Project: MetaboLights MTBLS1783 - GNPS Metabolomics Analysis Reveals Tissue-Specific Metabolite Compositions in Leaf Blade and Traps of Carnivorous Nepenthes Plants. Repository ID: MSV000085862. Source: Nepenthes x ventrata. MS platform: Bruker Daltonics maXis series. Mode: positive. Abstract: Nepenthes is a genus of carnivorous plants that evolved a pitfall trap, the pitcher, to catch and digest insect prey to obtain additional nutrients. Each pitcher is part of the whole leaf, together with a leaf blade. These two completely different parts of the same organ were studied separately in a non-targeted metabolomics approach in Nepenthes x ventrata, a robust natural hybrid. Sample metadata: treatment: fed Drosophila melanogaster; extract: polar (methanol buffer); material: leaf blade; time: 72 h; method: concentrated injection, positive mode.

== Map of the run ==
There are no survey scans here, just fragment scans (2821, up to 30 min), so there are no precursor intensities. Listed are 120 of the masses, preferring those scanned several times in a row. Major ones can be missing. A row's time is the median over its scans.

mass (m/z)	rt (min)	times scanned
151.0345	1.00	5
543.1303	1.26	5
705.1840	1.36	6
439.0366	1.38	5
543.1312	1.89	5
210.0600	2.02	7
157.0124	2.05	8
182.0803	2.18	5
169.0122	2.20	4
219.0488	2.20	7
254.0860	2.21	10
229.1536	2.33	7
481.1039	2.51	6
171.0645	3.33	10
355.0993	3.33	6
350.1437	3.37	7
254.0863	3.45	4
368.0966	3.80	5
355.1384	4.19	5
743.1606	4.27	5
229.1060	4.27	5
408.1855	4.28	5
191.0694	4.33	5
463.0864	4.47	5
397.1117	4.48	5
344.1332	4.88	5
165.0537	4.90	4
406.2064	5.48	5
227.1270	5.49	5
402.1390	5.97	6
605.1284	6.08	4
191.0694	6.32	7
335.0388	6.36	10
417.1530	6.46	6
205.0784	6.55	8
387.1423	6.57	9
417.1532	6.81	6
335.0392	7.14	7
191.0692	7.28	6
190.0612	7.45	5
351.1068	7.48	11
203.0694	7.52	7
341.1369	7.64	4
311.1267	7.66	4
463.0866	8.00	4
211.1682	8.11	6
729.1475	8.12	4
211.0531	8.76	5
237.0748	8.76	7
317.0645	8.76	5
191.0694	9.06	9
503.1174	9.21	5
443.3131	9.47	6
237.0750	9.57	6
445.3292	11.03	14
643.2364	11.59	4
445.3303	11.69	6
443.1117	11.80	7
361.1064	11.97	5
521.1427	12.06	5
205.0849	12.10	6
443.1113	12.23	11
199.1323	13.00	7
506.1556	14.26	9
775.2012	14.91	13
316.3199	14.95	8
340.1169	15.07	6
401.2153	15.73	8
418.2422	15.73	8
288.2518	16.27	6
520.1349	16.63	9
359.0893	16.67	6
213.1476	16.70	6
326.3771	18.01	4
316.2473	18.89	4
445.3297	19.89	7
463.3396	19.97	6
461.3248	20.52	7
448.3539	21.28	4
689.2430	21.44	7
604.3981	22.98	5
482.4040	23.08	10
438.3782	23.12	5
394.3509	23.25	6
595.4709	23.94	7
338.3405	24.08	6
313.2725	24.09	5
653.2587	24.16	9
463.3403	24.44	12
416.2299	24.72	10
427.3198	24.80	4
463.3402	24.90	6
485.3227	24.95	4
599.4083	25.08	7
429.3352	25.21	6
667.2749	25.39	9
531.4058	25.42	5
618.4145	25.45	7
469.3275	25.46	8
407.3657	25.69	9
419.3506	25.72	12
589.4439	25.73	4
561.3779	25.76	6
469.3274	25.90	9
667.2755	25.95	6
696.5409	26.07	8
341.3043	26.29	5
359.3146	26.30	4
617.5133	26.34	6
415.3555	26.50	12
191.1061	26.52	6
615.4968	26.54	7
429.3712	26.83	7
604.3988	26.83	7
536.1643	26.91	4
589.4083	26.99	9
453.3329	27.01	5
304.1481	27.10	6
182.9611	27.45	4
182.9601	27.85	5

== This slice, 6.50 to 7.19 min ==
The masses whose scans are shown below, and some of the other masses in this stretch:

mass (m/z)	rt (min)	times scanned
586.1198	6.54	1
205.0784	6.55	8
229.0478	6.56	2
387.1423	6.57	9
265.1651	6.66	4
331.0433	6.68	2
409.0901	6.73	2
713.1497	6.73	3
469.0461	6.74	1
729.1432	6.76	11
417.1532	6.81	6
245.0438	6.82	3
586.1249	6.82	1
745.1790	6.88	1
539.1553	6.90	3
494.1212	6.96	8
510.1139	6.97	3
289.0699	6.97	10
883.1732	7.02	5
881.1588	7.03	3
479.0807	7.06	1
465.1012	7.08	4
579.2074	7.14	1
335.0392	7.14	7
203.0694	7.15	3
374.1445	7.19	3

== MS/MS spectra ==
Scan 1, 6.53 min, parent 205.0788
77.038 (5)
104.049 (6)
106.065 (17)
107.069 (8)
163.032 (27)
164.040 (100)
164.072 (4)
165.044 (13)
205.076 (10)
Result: Likely formula C11H12N2S ([M+H]+, ion C11H13N2S+). Confidence 0.97.
Peak formulas, by exact mass: 77.038 C6H5+; 104.049 C7H6N+; 106.065 C7H8N+; 163.032 C8H7N2S+; 164.040 C8H8N2S+•
Candidates for C11H12N2S [M+H]+, with the chance of each: 6-methyl-2-prop-2-enylsulfanyl-1H-benzimidazole, C=CCSc1nc2ccc(C)cc2[nH]1: 38%; 4-methyl-2-prop-2-enylsulfanyl-1H-benzimidazole, C=CCSc1nc2c(C)cccc2[nH]1: 4%; none of these: 58%

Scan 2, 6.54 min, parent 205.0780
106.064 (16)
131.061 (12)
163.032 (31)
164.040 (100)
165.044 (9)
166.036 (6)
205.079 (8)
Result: Likely formula C11H12N2S ([M+H]+, ion C11H13N2S+). Confidence 0.98.
Peak formulas, by exact mass: 106.064 C7H8N+; 163.032 C8H7N2S+; 164.040 C8H8N2S+•; 205.079 C11H13N2S+ (precursor)
Candidates for C11H12N2S [M+H]+, with the chance of each: 6-methyl-2-prop-2-enylsulfanyl-1H-benzimidazole, C=CCSc1nc2ccc(C)cc2[nH]1: 38%; 4-methyl-2-prop-2-enylsulfanyl-1H-benzimidazole, C=CCSc1nc2c(C)cccc2[nH]1: 4%; none of these: 58%

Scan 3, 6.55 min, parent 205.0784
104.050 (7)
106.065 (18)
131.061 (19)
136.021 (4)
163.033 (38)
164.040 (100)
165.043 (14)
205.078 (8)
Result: Likely formula C11H12N2S ([M+H]+, ion C11H13N2S+). Confidence 0.98.
Peak formulas, by exact mass: 104.050 C7H6N+; 106.065 C7H8N+; 131.061 C8H7N2+; 136.021 C7H6NS+; 163.033 C8H7N2S+; 164.040 C8H8N2S+•; 205.078 C11H13N2S+ (precursor)
Candidates for C11H12N2S [M+H]+, with the chance of each: 6-methyl-2-prop-2-enylsulfanyl-1H-benzimidazole, C=CCSc1nc2ccc(C)cc2[nH]1: 38%; 4-methyl-2-prop-2-enylsulfanyl-1H-benzimidazole, C=CCSc1nc2c(C)cccc2[nH]1: 4%; none of these: 58%

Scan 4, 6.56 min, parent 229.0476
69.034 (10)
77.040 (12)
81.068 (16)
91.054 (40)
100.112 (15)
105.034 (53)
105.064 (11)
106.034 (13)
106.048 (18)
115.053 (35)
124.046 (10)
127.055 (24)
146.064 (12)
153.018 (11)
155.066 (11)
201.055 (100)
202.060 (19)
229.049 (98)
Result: Composition C13H9O4+; not identified further. This scan alone may not settle the call.

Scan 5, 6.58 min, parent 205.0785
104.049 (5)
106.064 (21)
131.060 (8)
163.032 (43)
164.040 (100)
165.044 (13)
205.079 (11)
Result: Likely formula C11H12N2S ([M+H]+, ion C11H13N2S+). Confidence 0.98.
Peak formulas, by exact mass: 104.049 C7H6N+; 106.064 C7H8N+; 131.060 C8H7N2+; 163.032 C8H7N2S+; 164.040 C8H8N2S+•; 205.079 C11H13N2S+ (precursor)
Candidates for C11H12N2S [M+H]+, with the chance of each: 6-methyl-2-prop-2-enylsulfanyl-1H-benzimidazole, C=CCSc1nc2ccc(C)cc2[nH]1: 38%; 4-methyl-2-prop-2-enylsulfanyl-1H-benzimidazole, C=CCSc1nc2c(C)cccc2[nH]1: 4%; none of these: 58%

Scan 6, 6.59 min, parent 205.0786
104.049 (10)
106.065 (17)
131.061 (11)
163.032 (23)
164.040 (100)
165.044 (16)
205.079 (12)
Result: Likely formula C11H12N2S ([M+H]+, ion C11H13N2S+). Confidence 0.98.
Peak formulas, by exact mass: 104.049 C7H6N+; 106.065 C7H8N+; 131.061 C8H7N2+; 163.032 C8H7N2S+; 164.040 C8H8N2S+•; 205.079 C11H13N2S+ (precursor)
Candidates for C11H12N2S [M+H]+, with the chance of each: 6-methyl-2-prop-2-enylsulfanyl-1H-benzimidazole, C=CCSc1nc2ccc(C)cc2[nH]1: 38%; 4-methyl-2-prop-2-enylsulfanyl-1H-benzimidazole, C=CCSc1nc2c(C)cccc2[nH]1: 4%; none of these: 58%

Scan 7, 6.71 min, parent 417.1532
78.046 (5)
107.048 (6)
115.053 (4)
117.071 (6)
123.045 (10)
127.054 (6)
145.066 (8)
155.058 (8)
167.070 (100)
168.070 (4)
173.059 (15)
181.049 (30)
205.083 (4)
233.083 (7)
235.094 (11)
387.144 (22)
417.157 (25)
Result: Composition C22H25O8+; not identified further. Confidence 0.99.
Peak formulas, by exact mass: 107.048 C7H7O+; 115.053 C9H7+; 123.045 C7H7O2+; 127.054 C10H7+; 167.070 C9H11O3+; 173.059 C11H9O2+; 181.049 C9H9O4+; 387.144 C21H23O7+; 417.157 C22H25O8+ (precursor)
Candidates for C22H26O9 [M+H-H2O]+, with the chance of each: Ciwujiatone, COc1cc(C(=O)C2COC(c3cc(OC)c(O)c(OC)c3)C2CO)cc(OC)c1O: 34%; none of these: 66%

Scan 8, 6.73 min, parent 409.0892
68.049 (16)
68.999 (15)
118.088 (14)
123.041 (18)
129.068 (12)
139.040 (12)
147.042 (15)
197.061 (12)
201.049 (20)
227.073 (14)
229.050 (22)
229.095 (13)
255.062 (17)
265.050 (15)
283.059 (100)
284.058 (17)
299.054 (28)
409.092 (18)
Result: Tentative composition C22H17O8+. This scan alone may not settle the call. Much of the strong signal is not assigned to this ion.

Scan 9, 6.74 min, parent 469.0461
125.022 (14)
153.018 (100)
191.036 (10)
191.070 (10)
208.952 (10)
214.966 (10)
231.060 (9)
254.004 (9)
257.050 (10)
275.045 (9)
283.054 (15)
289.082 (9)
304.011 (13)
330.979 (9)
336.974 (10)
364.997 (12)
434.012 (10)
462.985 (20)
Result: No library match. Candidate ion formulas, none certain: C11H20N4NaO11P2+ 0.09.

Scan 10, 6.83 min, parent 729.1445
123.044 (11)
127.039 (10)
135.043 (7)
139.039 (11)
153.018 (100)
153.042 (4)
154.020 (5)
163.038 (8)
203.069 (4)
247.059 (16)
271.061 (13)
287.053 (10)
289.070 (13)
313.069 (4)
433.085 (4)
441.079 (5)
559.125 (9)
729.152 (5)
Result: Likely formula C37H28O16 ([M+H]+, ion C37H29O16+). Confidence 0.79.
Peak formulas, by exact mass: 123.044 C7H7O2+; 127.039 C6H7O3+; 135.043 C8H7O2+; 139.039 C7H7O3+; 153.018 C7H5O4+; 163.038 C9H7O3+; 203.069 C12H11O3+; 247.059 C13H11O5+; 287.053 C15H11O6+; 289.070 C15H13O6+; 313.069 C17H13O6+; 441.079 C22H17O10+

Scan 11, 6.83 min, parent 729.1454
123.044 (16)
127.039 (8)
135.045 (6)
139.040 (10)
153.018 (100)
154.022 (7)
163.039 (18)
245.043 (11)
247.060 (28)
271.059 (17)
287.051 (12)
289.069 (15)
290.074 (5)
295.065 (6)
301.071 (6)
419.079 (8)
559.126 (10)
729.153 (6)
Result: Likely formula C37H28O16 ([M+H]+, ion C37H29O16+). Confidence 0.78.
Peak formulas, by exact mass: 123.044 C7H7O2+; 127.039 C6H7O3+; 153.018 C7H5O4+; 163.039 C9H7O3+; 245.043 C13H9O5+; 247.060 C13H11O5+; 271.059 C15H11O5+; 289.069 C15H13O6+; 295.065 C10H15O10+; 301.071 C16H13O6+

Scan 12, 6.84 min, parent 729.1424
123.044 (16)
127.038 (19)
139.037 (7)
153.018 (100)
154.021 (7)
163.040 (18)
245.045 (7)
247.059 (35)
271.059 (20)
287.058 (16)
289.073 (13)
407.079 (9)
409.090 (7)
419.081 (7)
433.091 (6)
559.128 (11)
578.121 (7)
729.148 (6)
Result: Likely formula C37H28O16 ([M+H]+, ion C37H29O16+). Confidence 0.79.
Peak formulas, by exact mass: 123.044 C7H7O2+; 127.038 C6H7O3+; 153.018 C7H5O4+; 247.059 C13H11O5+; 271.059 C15H11O5+; 409.090 C22H17O8+; 433.091 C24H17O8+; 729.148 C37H29O16+ (precursor)

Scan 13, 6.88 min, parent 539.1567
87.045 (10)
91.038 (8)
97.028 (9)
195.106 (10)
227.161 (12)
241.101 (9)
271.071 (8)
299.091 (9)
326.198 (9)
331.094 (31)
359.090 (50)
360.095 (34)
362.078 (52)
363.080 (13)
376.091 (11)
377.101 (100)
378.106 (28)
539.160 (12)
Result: Tentative composition C25H29ClFN2O8+. Confidence 0.58.
Peak formulas, by exact mass: 91.038 C3H7O3+; 97.028 C5H5O2+; 195.106 C8H17ClFN2+; 360.095 C23H16ClFN+; 539.160 C25H29ClFN2O8+ (precursor)
Candidates for C25H28ClFN2O8 [M+H]+, with the chance of each: O=C1CN2CCOC2(c2ccccc2F)c2cc(Cl)ccc2N1CCOC1OC(CO)C(O)C(O)C1O (in silico): 11%; none of these: 89%

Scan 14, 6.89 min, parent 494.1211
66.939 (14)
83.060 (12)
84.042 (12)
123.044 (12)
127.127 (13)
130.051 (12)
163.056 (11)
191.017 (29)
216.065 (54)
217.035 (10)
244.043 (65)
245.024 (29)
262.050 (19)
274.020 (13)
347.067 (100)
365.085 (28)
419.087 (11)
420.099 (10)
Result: Likely formula C21H23N3O9S ([M+H]+, ion C21H24N3O9S+). Confidence 0.75. Likely class: Carboxylic acids and derivatives.
Peak formulas, by exact mass: 83.060 C4H7N2+; 123.044 C7H7O2+; 130.051 C8H6N2+•; 191.017 C4H5N3O6+•; 217.035 C8H9O7+; 244.043 C9H10NO7+; 274.020 C9H8NO9+; 347.067 C16H15N2O5S+; 365.085 C17H17O9+
Candidates for C21H23N3O9S [M+H]+, with the chance of each: CC1=C(SCC(NC(=O)CCC(N)C(=O)O)C(=O)NCC(=O)O)C(=O)c2c(O)cccc2C1=O: 50%; none of these: 50%

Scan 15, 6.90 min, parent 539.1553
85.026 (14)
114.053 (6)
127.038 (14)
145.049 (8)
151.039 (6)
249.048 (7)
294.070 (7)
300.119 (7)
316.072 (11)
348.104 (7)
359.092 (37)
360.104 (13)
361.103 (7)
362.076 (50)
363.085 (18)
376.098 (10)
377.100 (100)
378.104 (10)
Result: Tentative composition C28H27O11+. This scan alone may not settle the call. Confidence 0.77.
Peak formulas, by exact mass: 127.038 C6H7O3+; 145.049 C6H9O4+; 151.039 C8H7O3+; 316.072 C20H12O4+•; 359.092 C22H15O5+; 360.104 C15H20O10+•; 362.076 C21H14O6+•; 363.085 C21H15O6+; 376.098 C15H20O11+•; 377.100 C22H17O6+

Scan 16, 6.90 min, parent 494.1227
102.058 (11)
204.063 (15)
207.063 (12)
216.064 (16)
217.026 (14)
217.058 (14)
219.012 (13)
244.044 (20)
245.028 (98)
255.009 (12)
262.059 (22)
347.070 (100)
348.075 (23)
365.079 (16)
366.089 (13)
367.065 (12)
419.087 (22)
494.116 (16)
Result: Likely formula C21H23N3O9S ([M+H]+, ion C21H24N3O9S+). Confidence 0.75.
Peak formulas, by exact mass: 207.063 C9H9N3O3+•; 217.026 C7H9N2O4S+; 217.058 C8H11NO6+•; 219.012 C7H7O8+; 244.044 C9H10NO7+; 245.028 C9H9O8+; 262.059 C6H16NO8S+; 347.070 C16H15N2O5S+; 365.079 C16H17N2O6S+; 366.089 C19H16N3O3S+; 367.065 C14H13N3O9+•; 494.116 C21H24N3O9S+ (precursor)
Candidates for C21H23N3O9S [M+H]+, with the chance of each: CC1=C(SCC(NC(=O)CCC(N)C(=O)O)C(=O)NCC(=O)O)C(=O)c2c(O)cccc2C1=O: 50%; none of these: 50%

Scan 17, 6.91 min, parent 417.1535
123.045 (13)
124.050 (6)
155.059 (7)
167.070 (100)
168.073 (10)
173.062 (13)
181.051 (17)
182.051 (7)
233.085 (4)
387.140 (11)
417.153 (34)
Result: Likely formula C22H24O8 ([M+H]+, ion C22H25O8+). This scan alone may not settle the call. Confidence 0.73.
Peak formulas, by exact mass: 167.070 C9H11O3+; 417.153 C22H25O8+ (precursor)

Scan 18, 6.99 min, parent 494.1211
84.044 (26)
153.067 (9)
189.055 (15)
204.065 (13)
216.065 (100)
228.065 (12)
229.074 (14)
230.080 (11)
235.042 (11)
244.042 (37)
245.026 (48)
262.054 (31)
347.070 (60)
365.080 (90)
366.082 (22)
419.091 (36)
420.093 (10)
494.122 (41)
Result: Likely formula C21H23N3O9S ([M+H]+, ion C21H24N3O9S+). Confidence 0.79.
Peak formulas, by exact mass: 84.044 C4H6NO+; 204.065 C11H10NO3+; 229.074 C7H17O6S+; 235.042 C12H11O3S+; 244.042 C13H10NO2S+; 245.026 C13H9O3S+; 262.054 C9H12NO8+; 347.070 C16H15N2O5S+; 365.080 C16H17N2O6S+; 419.091 C19H19N2O7S+; 494.122 C21H24N3O9S+ (precursor)
Candidates for C21H23N3O9S [M+H]+, with the chance of each: CC1=C(SCC(NC(=O)CCC(N)C(=O)O)C(=O)NCC(=O)O)C(=O)c2c(O)cccc2C1=O: 50%; none of these: 50%

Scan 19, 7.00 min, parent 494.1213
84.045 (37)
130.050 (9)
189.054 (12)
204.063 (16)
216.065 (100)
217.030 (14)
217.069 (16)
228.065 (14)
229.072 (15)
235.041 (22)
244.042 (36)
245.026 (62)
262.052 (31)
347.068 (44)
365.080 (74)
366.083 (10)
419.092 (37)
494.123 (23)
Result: Likely formula C21H23N3O9S ([M+H]+, ion C21H24N3O9S+). Confidence 0.78. Likely class: Carboxylic acids and derivatives.
Peak formulas, by exact mass: 84.045 C4H6NO+; 130.050 C5H8NO3+; 189.054 C11H9O3+; 217.030 C3H9N2O9+; 235.041 C12H11O3S+; 244.042 C13H10NO2S+; 245.026 C13H9O3S+; 262.052 C13H12NO3S+; 347.068 C16H15N2O5S+; 365.080 C16H17N2O6S+; 494.123 C21H24N3O9S+ (precursor)
Candidates for C21H23N3O9S [M+H]+, with the chance of each: CC1=C(SCC(NC(=O)CCC(N)C(=O)O)C(=O)NCC(=O)O)C(=O)c2c(O)cccc2C1=O: 50%; none of these: 50%

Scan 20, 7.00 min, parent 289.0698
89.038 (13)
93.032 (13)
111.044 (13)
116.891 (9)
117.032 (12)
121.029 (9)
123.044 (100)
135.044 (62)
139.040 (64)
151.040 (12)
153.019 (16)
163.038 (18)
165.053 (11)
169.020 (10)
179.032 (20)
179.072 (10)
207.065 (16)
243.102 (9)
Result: Likely formula C15H12O6 ([M+H]+, ion C15H13O6+). This scan alone may not settle the call. Confidence 0.75.
Peak formulas, by exact mass: 89.038 C7H5+; 111.044 C6H7O2+; 121.029 C7H5O2+; 123.044 C7H7O2+; 135.044 C8H7O2+; 153.019 C7H5O4+; 163.038 C9H7O3+; 207.065 C11H11O4+

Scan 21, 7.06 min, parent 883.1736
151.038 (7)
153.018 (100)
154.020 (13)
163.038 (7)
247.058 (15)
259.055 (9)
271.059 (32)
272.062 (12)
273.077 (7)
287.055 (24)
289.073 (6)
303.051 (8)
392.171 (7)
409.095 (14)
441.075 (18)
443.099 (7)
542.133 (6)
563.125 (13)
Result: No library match. No confident formula.

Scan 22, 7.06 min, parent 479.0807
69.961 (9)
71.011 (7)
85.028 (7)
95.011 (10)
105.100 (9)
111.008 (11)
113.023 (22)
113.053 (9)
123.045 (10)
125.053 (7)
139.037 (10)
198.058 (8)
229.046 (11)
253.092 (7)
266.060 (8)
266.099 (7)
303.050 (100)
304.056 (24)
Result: Likely Quercetin-3-O-glucuronide, O=C(O)C1OC(Oc2c(-c3ccc(O)c(O)c3)oc3cc(O)cc(O)c3c2=O)C(O)C(O)C1O or a close isomer (C21H18O13, [M+H]+). Confidence 0.90. Likely class: Flavonoids.
Peak formulas, by exact mass: 85.028 C4H5O2+; 95.011 C5H3O2+; 113.023 C5H5O3+; 303.050 C15H11O7+
Candidates for C21H18O13 [M+H]+, with the chance of each: Quercetin-3-O-glucuronide, O=C(O)C1OC(Oc2c(-c3ccc(O)c(O)c3)oc3cc(O)cc(O)c3c2=O)C(O)C(O)C1O: 25%; none of these: 75%

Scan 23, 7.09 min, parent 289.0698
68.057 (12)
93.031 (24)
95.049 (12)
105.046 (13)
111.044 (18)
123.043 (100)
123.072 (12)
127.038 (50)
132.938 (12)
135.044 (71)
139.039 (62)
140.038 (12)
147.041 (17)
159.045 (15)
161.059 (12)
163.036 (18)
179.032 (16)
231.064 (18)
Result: Likely formula C15H12O6 ([M+H]+, ion C15H13O6+). Confidence 0.80.
Peak formulas, by exact mass: 95.049 C6H7O+; 111.044 C6H7O2+; 123.043 C7H7O2+; 127.038 C6H7O3+; 135.044 C8H7O2+; 139.039 C7H7O3+; 161.059 C10H9O2+; 231.064 C13H11O4+
Candidates, with the chance of each: Epigallocatechin, Oc1cc(O)c2c(c1)OC(c1cc(O)c(O)c(O)c1)C(O)C2 as [M+H-H2O]+: 10%; O=C1c2ccc(O)cc2OCC1c1cc(O)c(O)c(O)c1 as [M+H]+: 9%; O=C1c2cc(O)cc(O)c2OCC1c1ccc(O)c(O)c1 as [M+H]+: 5%; none of these: 76%

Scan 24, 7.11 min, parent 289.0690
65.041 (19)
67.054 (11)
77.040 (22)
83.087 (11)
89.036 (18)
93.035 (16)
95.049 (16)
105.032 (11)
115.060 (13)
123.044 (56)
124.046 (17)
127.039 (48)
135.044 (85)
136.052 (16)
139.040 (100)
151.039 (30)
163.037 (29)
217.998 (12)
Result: Likely formula C15H12O6 ([M+H]+, ion C15H13O6+). This scan alone may not settle the call. Confidence 0.73.
Peak formulas, by exact mass: 67.054 C5H7+; 95.049 C6H7O+; 123.044 C7H7O2+; 127.039 C6H7O3+; 135.044 C8H7O2+; 136.052 C8H8O2+•; 151.039 C8H7O3+; 163.037 C9H7O3+

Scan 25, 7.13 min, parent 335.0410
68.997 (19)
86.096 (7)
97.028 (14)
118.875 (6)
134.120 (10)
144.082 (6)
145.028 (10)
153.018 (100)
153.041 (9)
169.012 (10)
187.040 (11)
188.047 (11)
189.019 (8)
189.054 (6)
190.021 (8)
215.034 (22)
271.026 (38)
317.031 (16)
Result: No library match. Candidate ion formulas, none certain: C11H12N4NaO5S+ 0.08. Neutral losses: H2O to 317.031, CH2O2 + H2O to 271.026. Low-mass fragments fit 97.028 C5H5O2+, 86.096 C5H12N+.

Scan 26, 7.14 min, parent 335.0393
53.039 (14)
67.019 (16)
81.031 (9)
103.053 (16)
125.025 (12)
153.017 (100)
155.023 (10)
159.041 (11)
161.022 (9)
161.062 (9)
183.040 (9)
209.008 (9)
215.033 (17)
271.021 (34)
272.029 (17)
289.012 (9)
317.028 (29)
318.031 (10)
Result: Composition C15H11O9+; not identified further. This scan alone may not settle the call. Confidence 0.95.
Peak formulas, by exact mass: 53.039 C4H5+; 67.019 C4H3O+; 153.017 C7H5O4+; 209.008 C9H5O6+; 215.033 C12H7O4+; 317.028 C15H9O8+

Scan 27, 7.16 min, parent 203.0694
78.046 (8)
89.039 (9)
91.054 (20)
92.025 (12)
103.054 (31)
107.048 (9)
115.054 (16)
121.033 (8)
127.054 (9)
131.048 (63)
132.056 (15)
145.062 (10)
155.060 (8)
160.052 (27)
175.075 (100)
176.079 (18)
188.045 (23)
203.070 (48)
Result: Composition C12H11O3+; not identified further. Confidence 1.00.
Peak formulas, by exact mass: 89.039 C7H5+; 91.054 C7H7+; 92.025 C6H4O+•; 103.054 C8H7+; 107.048 C7H7O+; 115.054 C9H7+; 127.054 C10H7+; 131.048 C9H7O+; 132.056 C9H8O+•; 175.075 C11H11O2+; 203.070 C12H11O3+ (precursor)

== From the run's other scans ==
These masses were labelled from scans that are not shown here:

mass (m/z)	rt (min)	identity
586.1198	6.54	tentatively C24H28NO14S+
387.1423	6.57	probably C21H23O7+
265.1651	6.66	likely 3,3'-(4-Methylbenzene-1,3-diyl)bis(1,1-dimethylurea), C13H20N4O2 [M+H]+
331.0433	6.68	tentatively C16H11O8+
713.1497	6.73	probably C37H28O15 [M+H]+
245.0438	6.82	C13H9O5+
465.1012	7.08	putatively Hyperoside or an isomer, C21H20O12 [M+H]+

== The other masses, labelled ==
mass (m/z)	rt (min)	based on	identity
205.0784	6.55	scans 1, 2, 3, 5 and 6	probably C11H12N2S [M+H]+
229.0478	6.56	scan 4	probably C13H9O4+
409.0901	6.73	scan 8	tentatively C22H17O8+ (the spectrum may be mixed)
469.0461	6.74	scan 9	no label
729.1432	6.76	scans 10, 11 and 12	probably C37H28O16 [M+H]+
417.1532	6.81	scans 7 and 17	probably C22H24O8 [M+H]+
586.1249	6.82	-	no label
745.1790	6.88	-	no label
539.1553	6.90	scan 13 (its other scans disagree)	tentatively C25H29ClFN2O8+
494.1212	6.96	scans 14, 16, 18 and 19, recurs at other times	probably C21H23N3O9S [M+H]+ (perhaps background, or a peak's tail)
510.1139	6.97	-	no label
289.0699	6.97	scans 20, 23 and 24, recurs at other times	probably C15H12O6 [M+H]+ (perhaps background, or a peak's tail)
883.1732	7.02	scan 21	no label
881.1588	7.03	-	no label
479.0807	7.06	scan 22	likely Quercetin-3-O-glucuronide or an isomer, C21H18O13 [M+H]+
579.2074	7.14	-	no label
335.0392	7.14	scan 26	probably C15H11O9+
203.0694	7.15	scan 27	C12H11O3+
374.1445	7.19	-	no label